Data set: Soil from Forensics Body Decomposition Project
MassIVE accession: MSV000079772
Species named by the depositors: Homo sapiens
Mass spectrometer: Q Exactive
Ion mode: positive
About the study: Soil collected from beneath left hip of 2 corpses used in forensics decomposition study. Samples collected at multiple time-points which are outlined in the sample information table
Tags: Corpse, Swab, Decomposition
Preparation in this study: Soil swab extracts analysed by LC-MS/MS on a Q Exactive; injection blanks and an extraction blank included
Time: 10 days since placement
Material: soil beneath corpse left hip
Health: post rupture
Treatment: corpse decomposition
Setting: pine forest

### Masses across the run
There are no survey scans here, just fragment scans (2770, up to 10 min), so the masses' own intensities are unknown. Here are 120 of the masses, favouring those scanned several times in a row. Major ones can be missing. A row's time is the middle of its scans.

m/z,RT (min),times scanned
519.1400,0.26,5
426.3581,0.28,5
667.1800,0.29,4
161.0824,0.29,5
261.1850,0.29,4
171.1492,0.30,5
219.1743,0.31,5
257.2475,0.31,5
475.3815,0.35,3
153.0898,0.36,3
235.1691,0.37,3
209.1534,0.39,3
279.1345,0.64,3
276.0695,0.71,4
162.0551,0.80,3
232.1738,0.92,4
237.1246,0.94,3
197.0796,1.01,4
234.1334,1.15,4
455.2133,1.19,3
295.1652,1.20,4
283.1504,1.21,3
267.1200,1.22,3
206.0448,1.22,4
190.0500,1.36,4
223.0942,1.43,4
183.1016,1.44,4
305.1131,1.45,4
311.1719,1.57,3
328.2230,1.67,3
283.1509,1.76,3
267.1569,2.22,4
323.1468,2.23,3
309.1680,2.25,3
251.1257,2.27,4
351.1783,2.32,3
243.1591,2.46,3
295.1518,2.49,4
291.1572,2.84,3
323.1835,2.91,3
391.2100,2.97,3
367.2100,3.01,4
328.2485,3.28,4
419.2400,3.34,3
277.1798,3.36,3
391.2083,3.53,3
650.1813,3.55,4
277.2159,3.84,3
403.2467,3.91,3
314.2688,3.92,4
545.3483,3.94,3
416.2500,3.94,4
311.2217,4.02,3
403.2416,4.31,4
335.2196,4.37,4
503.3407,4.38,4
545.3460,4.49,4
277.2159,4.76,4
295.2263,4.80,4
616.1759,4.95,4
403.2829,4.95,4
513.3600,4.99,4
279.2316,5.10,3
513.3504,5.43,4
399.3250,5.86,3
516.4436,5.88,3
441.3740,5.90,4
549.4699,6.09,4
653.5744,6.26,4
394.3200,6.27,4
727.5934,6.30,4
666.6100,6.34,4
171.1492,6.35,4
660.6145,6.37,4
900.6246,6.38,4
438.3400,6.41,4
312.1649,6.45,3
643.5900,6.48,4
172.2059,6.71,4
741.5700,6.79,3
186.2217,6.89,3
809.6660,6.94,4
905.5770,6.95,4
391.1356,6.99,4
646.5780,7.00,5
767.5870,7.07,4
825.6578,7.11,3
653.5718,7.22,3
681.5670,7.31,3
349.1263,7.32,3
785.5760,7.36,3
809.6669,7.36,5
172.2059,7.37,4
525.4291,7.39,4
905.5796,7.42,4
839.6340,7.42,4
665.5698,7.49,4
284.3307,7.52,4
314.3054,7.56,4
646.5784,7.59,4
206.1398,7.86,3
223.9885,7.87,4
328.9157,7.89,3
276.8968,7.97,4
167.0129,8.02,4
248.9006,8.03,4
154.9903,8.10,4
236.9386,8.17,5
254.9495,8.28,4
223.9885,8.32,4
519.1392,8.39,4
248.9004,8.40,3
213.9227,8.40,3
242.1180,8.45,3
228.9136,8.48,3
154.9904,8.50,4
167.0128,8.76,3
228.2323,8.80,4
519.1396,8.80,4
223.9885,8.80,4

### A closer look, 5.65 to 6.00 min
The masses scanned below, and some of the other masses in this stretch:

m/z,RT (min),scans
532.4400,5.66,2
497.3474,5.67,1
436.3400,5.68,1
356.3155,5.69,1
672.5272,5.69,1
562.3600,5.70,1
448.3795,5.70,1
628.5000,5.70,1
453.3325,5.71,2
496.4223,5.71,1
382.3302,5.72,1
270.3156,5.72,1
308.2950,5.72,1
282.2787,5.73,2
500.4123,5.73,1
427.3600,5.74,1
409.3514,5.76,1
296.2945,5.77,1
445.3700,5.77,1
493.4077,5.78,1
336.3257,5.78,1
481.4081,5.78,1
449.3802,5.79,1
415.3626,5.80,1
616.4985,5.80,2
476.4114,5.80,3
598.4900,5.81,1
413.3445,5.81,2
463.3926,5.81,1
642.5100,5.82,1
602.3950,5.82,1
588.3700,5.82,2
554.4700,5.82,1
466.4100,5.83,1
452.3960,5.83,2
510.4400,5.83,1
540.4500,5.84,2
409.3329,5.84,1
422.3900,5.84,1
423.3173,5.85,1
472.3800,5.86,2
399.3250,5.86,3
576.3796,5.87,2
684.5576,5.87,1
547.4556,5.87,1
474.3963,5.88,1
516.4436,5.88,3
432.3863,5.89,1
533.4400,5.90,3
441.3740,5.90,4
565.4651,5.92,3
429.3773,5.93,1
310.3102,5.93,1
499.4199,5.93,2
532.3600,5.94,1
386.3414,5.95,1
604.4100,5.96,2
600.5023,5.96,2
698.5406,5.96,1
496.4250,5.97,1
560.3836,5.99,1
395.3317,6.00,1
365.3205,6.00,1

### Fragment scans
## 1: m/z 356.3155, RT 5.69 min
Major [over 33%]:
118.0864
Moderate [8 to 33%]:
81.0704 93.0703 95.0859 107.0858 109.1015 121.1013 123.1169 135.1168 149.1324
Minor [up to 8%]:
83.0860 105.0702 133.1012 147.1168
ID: [M+H]+ of C21H41NO3; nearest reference CCCCCCCCCCCCCCCC(=O)NC(C(=O)O)C(C)C, or a close isomer. Branching and double-bond position are not determined by this spectrum.
Fragment ions:
- 81.0704 = C6H9+
- 83.0860 = C6H11+
- 93.0703 = C7H9+
- 95.0859 = C7H11+
- 107.0858 = C8H11+
- 109.1015 = C8H13+
- 118.0864 = C5H12NO2+
- 123.1169 = C9H15+
- 149.1324 = C11H17+

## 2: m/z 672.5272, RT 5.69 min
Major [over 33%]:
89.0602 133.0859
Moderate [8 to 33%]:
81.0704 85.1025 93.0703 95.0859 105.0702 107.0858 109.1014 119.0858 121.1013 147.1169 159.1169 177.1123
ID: By mass alone: 119.0858 C9H11+, 109.1014 C8H13+, 107.0858 C8H11+, 105.0702 C8H9+, 95.0859 C7H11+, 93.0703 C7H9+, 89.0602 C4H9O2+, 81.0704 C6H9+.

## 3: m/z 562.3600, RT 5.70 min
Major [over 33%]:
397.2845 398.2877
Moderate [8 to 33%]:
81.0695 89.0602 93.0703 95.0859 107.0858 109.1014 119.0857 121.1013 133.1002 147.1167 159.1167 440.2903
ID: By mass alone: 119.0857 C9H11+, 109.1014 C8H13+, 107.0858 C8H11+, 95.0859 C7H11+, 93.0703 C7H9+, 89.0602 C4H9O2+, 81.0695 C6H9+. Tentative formulas, best first: C27H53N3O7P+ 0.16.

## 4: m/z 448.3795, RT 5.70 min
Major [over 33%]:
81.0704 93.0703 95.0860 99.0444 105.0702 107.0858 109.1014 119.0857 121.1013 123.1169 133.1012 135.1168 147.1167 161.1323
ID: Ion C28H50NO3+, likely [M+NH4]+ of C28H46O3; structure open. Estimated probability 0.90.
Fragment ions:
- 81.0704 = C6H9+
- 93.0703 = C7H9+
- 95.0860 = C7H11+
- 99.0444 = C5H7O2+
- 105.0702 = C8H9+
- 107.0858 = C8H11+
- 109.1014 = C8H13+
- 119.0857 = C9H11+
- 123.1169 = C9H15+
- 161.1323 = C12H17+

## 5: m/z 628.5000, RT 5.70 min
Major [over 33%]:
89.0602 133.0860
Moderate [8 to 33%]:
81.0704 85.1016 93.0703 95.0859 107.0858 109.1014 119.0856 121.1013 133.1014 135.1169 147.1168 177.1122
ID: Tentatively CCCCCCCCCCCCCCOCCOCCOCCOCCOCCOCCOCCOCCOCCO or a related isomer (C32H66O10, [M+NH4]+). Estimated probability 0.60. Likely class: Organooxygen compounds. A better scan would help confirm this.
Fragment ions:
- 81.0704 = C6H9+
- 85.1016 = C6H13+
- 89.0602 = C4H9O2+
- 93.0703 = C7H9+
- 95.0859 = C7H11+
- 107.0858 = C8H11+
- 109.1014 = C8H13+
- 119.0856 = C9H11+
- 177.1122 = C8H17O4+

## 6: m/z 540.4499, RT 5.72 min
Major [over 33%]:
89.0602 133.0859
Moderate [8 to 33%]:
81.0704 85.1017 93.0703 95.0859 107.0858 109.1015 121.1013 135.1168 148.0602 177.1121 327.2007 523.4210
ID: Ion C28H62NO8+, likely [M+NH4]+ of C28H58O8; structure open. A better scan would help confirm this. Estimated probability 0.78.
Fragment ions:
- 81.0704 = C6H9+
- 85.1017 = C6H13+
- 93.0703 = C7H9+
- 95.0859 = C7H11+
- 107.0858 = C8H11+
- 109.1015 = C8H13+
- 327.2007 = C14H31O8+
- 523.4210 = C28H59O8+ (NH3 lost)
Possible structures for C28H58O8 [M+NH4]+ (probability):
- CCCCCCCCCCCCCCOCCOCCOCCOCCOCCOCCOCCO (0.37)
- not listed (0.63)

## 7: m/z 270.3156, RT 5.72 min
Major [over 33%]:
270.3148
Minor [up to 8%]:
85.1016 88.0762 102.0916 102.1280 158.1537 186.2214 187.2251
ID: Ion formula C18H40N+; adduct and structure open. Estimated probability 1.00. Likely class: Organonitrogen compounds.
Fragment ions:
- 85.1016 = C6H13+
- 102.1280 = C6H16N+
- 186.2214 = C12H28N+ (C6H12 lost)
- 270.3148 = C18H40N+ precursor

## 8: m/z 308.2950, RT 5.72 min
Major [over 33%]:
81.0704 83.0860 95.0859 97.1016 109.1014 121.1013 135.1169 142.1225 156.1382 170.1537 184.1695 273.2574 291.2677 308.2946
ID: Ion formula C20H38NO+; adduct and structure open. Estimated probability 1.00.
Fragment ions:
- 81.0704 = C6H9+
- 83.0860 = C6H11+
- 95.0859 = C7H11+
- 97.1016 = C7H13+
- 109.1014 = C8H13+
- 142.1225 = C8H16NO+
- 156.1382 = C9H18NO+
- 170.1537 = C10H20NO+
- 184.1695 = C11H22NO+
- 273.2574 = C20H33+ (H2O + NH3 lost)
- 291.2677 = C20H35O+ (NH3 lost)
- 308.2946 = C20H38NO+ precursor

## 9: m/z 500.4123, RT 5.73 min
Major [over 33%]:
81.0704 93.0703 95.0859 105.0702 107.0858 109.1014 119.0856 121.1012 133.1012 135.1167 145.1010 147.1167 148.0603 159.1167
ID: Best ion formula, uncertain: C32H54NO3+. Estimated probability 0.53.
Fragment ions:
- 81.0704 = C6H9+
- 93.0703 = C7H9+
- 95.0859 = C7H11+
- 105.0702 = C8H9+
- 107.0858 = C8H11+
- 109.1014 = C8H13+
- 119.0856 = C9H11+

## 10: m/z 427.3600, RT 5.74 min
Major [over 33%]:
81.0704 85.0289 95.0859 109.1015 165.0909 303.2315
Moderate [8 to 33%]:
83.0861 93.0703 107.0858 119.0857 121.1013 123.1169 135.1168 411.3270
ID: By mass alone: 123.1169 C9H15+, 119.0857 C9H11+, 109.1015 C8H13+, 107.0858 C8H11+, 95.0859 C7H11+, 93.0703 C7H9+, 85.0289 C4H5O2+, 83.0861 C6H11+, 81.0704 C6H9+.

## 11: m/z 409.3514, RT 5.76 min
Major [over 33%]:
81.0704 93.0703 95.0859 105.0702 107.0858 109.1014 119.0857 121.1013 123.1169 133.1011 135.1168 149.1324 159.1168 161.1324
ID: Best ion formula, uncertain: C22H49O6+. This ion alone may not settle the call. Estimated probability 0.82.
Fragment ions:
- 81.0704 = C6H9+
- 93.0703 = C7H9+
- 95.0859 = C7H11+
- 105.0702 = C8H9+
- 107.0858 = C8H11+
- 109.1014 = C8H13+
- 119.0857 = C9H11+
- 123.1169 = C9H15+
- 149.1324 = C11H17+
- 161.1324 = C12H17+

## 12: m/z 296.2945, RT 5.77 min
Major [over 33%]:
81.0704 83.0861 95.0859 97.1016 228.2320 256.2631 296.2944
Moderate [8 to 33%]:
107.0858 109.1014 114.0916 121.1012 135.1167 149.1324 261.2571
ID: Ion C19H38NO+, likely [M+H]+ of C19H37NO; structure open. Estimated probability 0.70.
Fragment ions:
- 81.0704 = C6H9+
- 83.0861 = C6H11+
- 95.0859 = C7H11+
- 97.1016 = C7H13+
- 107.0858 = C8H11+
- 109.1014 = C8H13+
- 114.0916 = C6H12NO+
- 149.1324 = C11H17+
- 228.2320 = C14H30NO+ (C5H8 lost)
- 256.2631 = C16H34NO+ (C3H4 lost)
- 261.2571 = C19H33+ (H2O + NH3 lost)
- 296.2944 = C19H38NO+ precursor

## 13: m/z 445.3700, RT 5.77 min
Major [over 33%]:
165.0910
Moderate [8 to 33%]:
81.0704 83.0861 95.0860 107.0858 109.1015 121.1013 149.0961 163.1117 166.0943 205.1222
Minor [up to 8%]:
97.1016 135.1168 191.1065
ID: Ion formula C29H49O3+; adduct and structure open. Estimated probability 1.00. Likely class: Prenol lipids.
Fragment ions:
- 81.0704 = C6H9+
- 83.0861 = C6H11+
- 95.0860 = C7H11+
- 97.1016 = C7H13+
- 107.0858 = C8H11+
- 109.1015 = C8H13+
- 149.0961 = C10H13O+
- 163.1117 = C11H15O+
- 165.0910 = C10H13O2+
- 191.1065 = C12H15O2+
- 205.1222 = C13H17O2+

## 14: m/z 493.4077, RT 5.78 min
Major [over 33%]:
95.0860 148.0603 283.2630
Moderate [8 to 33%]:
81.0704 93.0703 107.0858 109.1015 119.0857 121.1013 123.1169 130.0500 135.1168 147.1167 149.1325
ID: By mass alone: 149.1325 C11H17+, 130.0500 C5H8NO3+, 123.1169 C9H15+, 119.0857 C9H11+, 109.1015 C8H13+, 107.0858 C8H11+, 95.0860 C7H11+, 93.0703 C7H9+, 81.0704 C6H9+.

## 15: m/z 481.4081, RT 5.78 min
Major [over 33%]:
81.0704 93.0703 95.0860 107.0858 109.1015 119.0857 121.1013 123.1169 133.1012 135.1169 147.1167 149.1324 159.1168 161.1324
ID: By mass alone: 161.1324 C12H17+, 149.1324 C11H17+, 123.1169 C9H15+, 119.0857 C9H11+, 109.1015 C8H13+, 107.0858 C8H11+, 95.0860 C7H11+, 93.0703 C7H9+, 81.0704 C6H9+.

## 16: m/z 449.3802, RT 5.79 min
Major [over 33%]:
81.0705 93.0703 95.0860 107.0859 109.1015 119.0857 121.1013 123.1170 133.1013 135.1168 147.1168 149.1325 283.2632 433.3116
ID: By mass alone: 149.1325 C11H17+, 123.1170 C9H15+, 119.0857 C9H11+, 109.1015 C8H13+, 107.0859 C8H11+, 95.0860 C7H11+, 93.0703 C7H9+, 81.0705 C6H9+.

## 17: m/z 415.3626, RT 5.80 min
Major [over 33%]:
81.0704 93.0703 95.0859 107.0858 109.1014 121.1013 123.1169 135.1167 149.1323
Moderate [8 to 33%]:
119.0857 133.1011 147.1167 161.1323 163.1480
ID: By mass alone: 163.1480 C12H19+, 161.1323 C12H17+, 149.1323 C11H17+, 123.1169 C9H15+, 119.0857 C9H11+, 109.1014 C8H13+, 107.0858 C8H11+, 95.0859 C7H11+, 93.0703 C7H9+, 81.0704 C6H9+.

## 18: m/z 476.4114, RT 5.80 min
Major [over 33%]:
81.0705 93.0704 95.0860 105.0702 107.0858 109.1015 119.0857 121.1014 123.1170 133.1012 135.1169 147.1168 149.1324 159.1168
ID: Ion C30H54NO3+, likely [M+NH4]+ of C30H50O3; structure open. Estimated probability 0.91.
Fragment ions:
- 81.0705 = C6H9+
- 93.0704 = C7H9+
- 95.0860 = C7H11+
- 105.0702 = C8H9+
- 107.0858 = C8H11+
- 109.1015 = C8H13+
- 119.0857 = C9H11+
- 123.1170 = C9H15+
- 149.1324 = C11H17+

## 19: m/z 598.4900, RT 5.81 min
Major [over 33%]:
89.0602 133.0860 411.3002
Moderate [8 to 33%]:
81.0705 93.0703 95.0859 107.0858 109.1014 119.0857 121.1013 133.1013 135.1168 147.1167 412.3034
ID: Ion C31H68NO9+, likely [M+NH4]+ of C31H64O9; structure open. A better scan would help confirm this. Estimated probability 0.86.
Fragment ions:
- 81.0705 = C6H9+
- 93.0703 = C7H9+
- 95.0859 = C7H11+
- 107.0858 = C8H11+
- 109.1014 = C8H13+
- 119.0857 = C9H11+
Possible structures for C31H64O9 [M+NH4]+ (probability):
- CCCCCCCCCCCCCCCOCCOCCOCCOCCOCCOCCOCCOCCO (0.28)
- not listed (0.72)

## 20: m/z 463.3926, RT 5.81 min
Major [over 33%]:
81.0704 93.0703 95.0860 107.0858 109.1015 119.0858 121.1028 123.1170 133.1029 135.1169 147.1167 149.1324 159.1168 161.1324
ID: Tentative formulas, best first: C33H51O+ 0.72. Assuming C33H51O+: assigned product ions: 161.1324 C12H17+, 149.1324 C11H17+, 123.1170 C9H15+, 119.0858 C9H11+, 109.1015 C8H13+, 107.0858 C8H11+, 95.0860 C7H11+, 93.0703 C7H9+, 81.0704 C6H9+.

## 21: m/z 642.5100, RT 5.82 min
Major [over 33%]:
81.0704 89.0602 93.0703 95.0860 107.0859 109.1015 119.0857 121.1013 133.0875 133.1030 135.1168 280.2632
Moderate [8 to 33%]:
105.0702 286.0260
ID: Best ion formula, uncertain: C33H72NO10+. A better scan would help confirm this. Estimated probability 0.87.
Fragment ions:
- 81.0704 = C6H9+
- 89.0602 = C4H9O2+
- 93.0703 = C7H9+
- 95.0860 = C7H11+
- 105.0702 = C8H9+
- 107.0859 = C8H11+
- 109.1015 = C8H13+
- 119.0857 = C9H11+
- 280.2632 = C18H34NO+

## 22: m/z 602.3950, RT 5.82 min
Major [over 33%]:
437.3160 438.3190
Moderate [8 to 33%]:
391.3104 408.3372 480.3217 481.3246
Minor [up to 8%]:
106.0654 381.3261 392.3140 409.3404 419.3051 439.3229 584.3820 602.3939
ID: Tentative formulas, best first: C37H52N3O4+ 0.21.

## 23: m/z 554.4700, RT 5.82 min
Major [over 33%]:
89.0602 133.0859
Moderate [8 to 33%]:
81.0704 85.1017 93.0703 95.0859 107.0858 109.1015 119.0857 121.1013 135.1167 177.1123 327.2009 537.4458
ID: Precursor loses NH3 to 537.4458. By mass alone: 119.0857 C9H11+, 109.1015 C8H13+, 107.0858 C8H11+, 95.0859 C7H11+, 93.0703 C7H9+, 89.0602 C4H9O2+, 85.1017 C6H13+, 81.0704 C6H9+.

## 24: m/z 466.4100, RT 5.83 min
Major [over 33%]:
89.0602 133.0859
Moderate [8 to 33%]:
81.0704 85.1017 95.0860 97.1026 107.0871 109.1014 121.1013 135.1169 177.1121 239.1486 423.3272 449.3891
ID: Tentatively CCCCCCCCCCCCCCCOCCOCCOCCOCCOCCO or a related isomer (C25H52O6, [M+NH4]+). Estimated probability 0.52. Likely class: Organooxygen compounds.
Fragment ions:
- 81.0704 = C6H9+
- 85.1017 = C6H13+
- 95.0860 = C7H11+
- 109.1014 = C8H13+
- 239.1486 = C10H23O6+
Possible structures for C25H52O6 [M+NH4]+ (probability):
- CCCCCCCCCCCCCCCOCCOCCOCCOCCOCCO (0.34)
- not listed (0.66)

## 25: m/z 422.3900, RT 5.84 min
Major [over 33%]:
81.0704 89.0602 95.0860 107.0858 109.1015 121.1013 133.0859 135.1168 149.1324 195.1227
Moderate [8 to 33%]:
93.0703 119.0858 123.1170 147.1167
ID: By mass alone: 149.1324 C11H17+, 123.1170 C9H15+, 119.0858 C9H11+, 109.1015 C8H13+, 107.0858 C8H11+, 95.0860 C7H11+, 93.0703 C7H9+, 89.0602 C4H9O2+, 81.0704 C6H9+.

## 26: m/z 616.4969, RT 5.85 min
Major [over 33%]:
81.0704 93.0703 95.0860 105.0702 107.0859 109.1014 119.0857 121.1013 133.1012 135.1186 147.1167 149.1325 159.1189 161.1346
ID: By mass alone: 149.1325 C11H17+, 119.0857 C9H11+, 109.1014 C8H13+, 107.0859 C8H11+, 105.0702 C8H9+, 95.0860 C7H11+, 93.0703 C7H9+, 81.0704 C6H9+.

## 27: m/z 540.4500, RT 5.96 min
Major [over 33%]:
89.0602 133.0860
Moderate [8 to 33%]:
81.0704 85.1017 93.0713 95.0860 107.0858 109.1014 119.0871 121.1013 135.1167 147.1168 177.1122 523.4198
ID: By mass alone: 109.1014 C8H13+, 107.0858 C8H11+, 95.0860 C7H11+, 89.0602 C4H9O2+, 85.1017 C6H13+, 81.0704 C6H9+.

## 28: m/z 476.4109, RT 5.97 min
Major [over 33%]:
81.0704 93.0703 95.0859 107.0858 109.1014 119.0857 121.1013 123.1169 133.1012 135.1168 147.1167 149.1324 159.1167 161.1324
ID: Ion C30H54NO3+, likely [M+NH4]+ of C30H50O3; structure open. Estimated probability 0.91.
Fragment ions:
- 81.0704 = C6H9+
- 93.0703 = C7H9+
- 95.0859 = C7H11+
- 107.0858 = C8H11+
- 109.1014 = C8H13+
- 119.0857 = C9H11+
- 123.1169 = C9H15+
- 149.1324 = C11H17+
- 161.1324 = C12H17+

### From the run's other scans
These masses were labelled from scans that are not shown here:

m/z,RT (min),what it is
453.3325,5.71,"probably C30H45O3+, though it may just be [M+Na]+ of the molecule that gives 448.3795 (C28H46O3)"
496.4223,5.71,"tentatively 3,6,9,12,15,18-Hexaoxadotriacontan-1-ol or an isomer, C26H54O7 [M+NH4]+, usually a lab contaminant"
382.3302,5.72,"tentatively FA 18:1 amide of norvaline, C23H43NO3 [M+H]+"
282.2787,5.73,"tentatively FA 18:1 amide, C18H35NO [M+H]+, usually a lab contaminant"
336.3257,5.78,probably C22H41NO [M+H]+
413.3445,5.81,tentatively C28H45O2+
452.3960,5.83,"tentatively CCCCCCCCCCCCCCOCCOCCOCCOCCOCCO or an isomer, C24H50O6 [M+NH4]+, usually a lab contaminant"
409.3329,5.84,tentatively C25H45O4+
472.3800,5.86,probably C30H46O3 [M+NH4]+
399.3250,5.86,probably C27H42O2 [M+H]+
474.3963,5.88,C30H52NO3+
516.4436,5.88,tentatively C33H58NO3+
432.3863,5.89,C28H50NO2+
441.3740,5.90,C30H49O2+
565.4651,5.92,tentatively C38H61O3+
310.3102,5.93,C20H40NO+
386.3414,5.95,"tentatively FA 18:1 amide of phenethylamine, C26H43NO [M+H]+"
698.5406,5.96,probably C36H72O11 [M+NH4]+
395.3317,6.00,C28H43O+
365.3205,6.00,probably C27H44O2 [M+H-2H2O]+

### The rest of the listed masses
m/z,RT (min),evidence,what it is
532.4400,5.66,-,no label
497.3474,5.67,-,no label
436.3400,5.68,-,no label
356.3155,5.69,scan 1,"tentatively CCCCCCCCCCCCCCCC(=O)NC(C(=O)O)C(C)C or an isomer, C21H41NO3 [M+H]+"
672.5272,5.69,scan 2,no label
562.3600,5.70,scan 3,no label
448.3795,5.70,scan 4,probably C28H46O3 [M+NH4]+
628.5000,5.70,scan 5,"tentatively CCCCCCCCCCCCCCOCCOCCOCCOCCOCCOCCOCCOCCOCCO or an isomer, C32H66O10 [M+NH4]+, usually a lab contaminant"
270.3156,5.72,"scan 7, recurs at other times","C18H40N+ (perhaps background, or a peak's tail)"
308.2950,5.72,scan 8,C20H38NO+
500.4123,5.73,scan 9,tentatively C32H54NO3+
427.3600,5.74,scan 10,no label
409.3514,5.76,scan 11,tentatively C22H49O6+
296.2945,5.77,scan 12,probably C19H37NO [M+H]+
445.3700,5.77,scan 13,C29H49O3+
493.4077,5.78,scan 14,no label
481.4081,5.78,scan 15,no label
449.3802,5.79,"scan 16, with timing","probably [M+H]+ of the molecule that gives 466.4100 (tentatively CCCCCCCCCCCCCCCOCCOCCOCCOCCOCCO or an isomer), usually a lab contaminant"
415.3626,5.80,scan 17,no label
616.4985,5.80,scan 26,no label
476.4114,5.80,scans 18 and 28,probably C30H50O3 [M+NH4]+
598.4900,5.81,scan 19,probably C31H64O9 [M+NH4]+
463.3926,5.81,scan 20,no label
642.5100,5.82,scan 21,tentatively C33H72NO10+
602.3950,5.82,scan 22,no label
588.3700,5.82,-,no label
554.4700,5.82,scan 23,no label
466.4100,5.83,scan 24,"tentatively CCCCCCCCCCCCCCCOCCOCCOCCOCCOCCO or an isomer, C25H52O6 [M+NH4]+, usually a lab contaminant"
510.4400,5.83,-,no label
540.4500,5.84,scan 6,probably C28H58O8 [M+NH4]+
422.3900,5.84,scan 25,no label
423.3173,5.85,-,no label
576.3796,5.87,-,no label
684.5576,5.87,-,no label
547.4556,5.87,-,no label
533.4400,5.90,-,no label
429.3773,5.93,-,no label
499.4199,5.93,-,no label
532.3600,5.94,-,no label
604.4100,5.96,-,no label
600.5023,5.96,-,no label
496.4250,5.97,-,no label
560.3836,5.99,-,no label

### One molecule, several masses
- At 5.83 min, 2 masses probably come from one molecule, tentatively CCCCCCCCCCCCCCCOCCOCCOCCOCCOCCO or an isomer (C25H52O6), usually a lab contaminant: 466.4100 [M+NH4]+ and 449.3802 [M+H]+.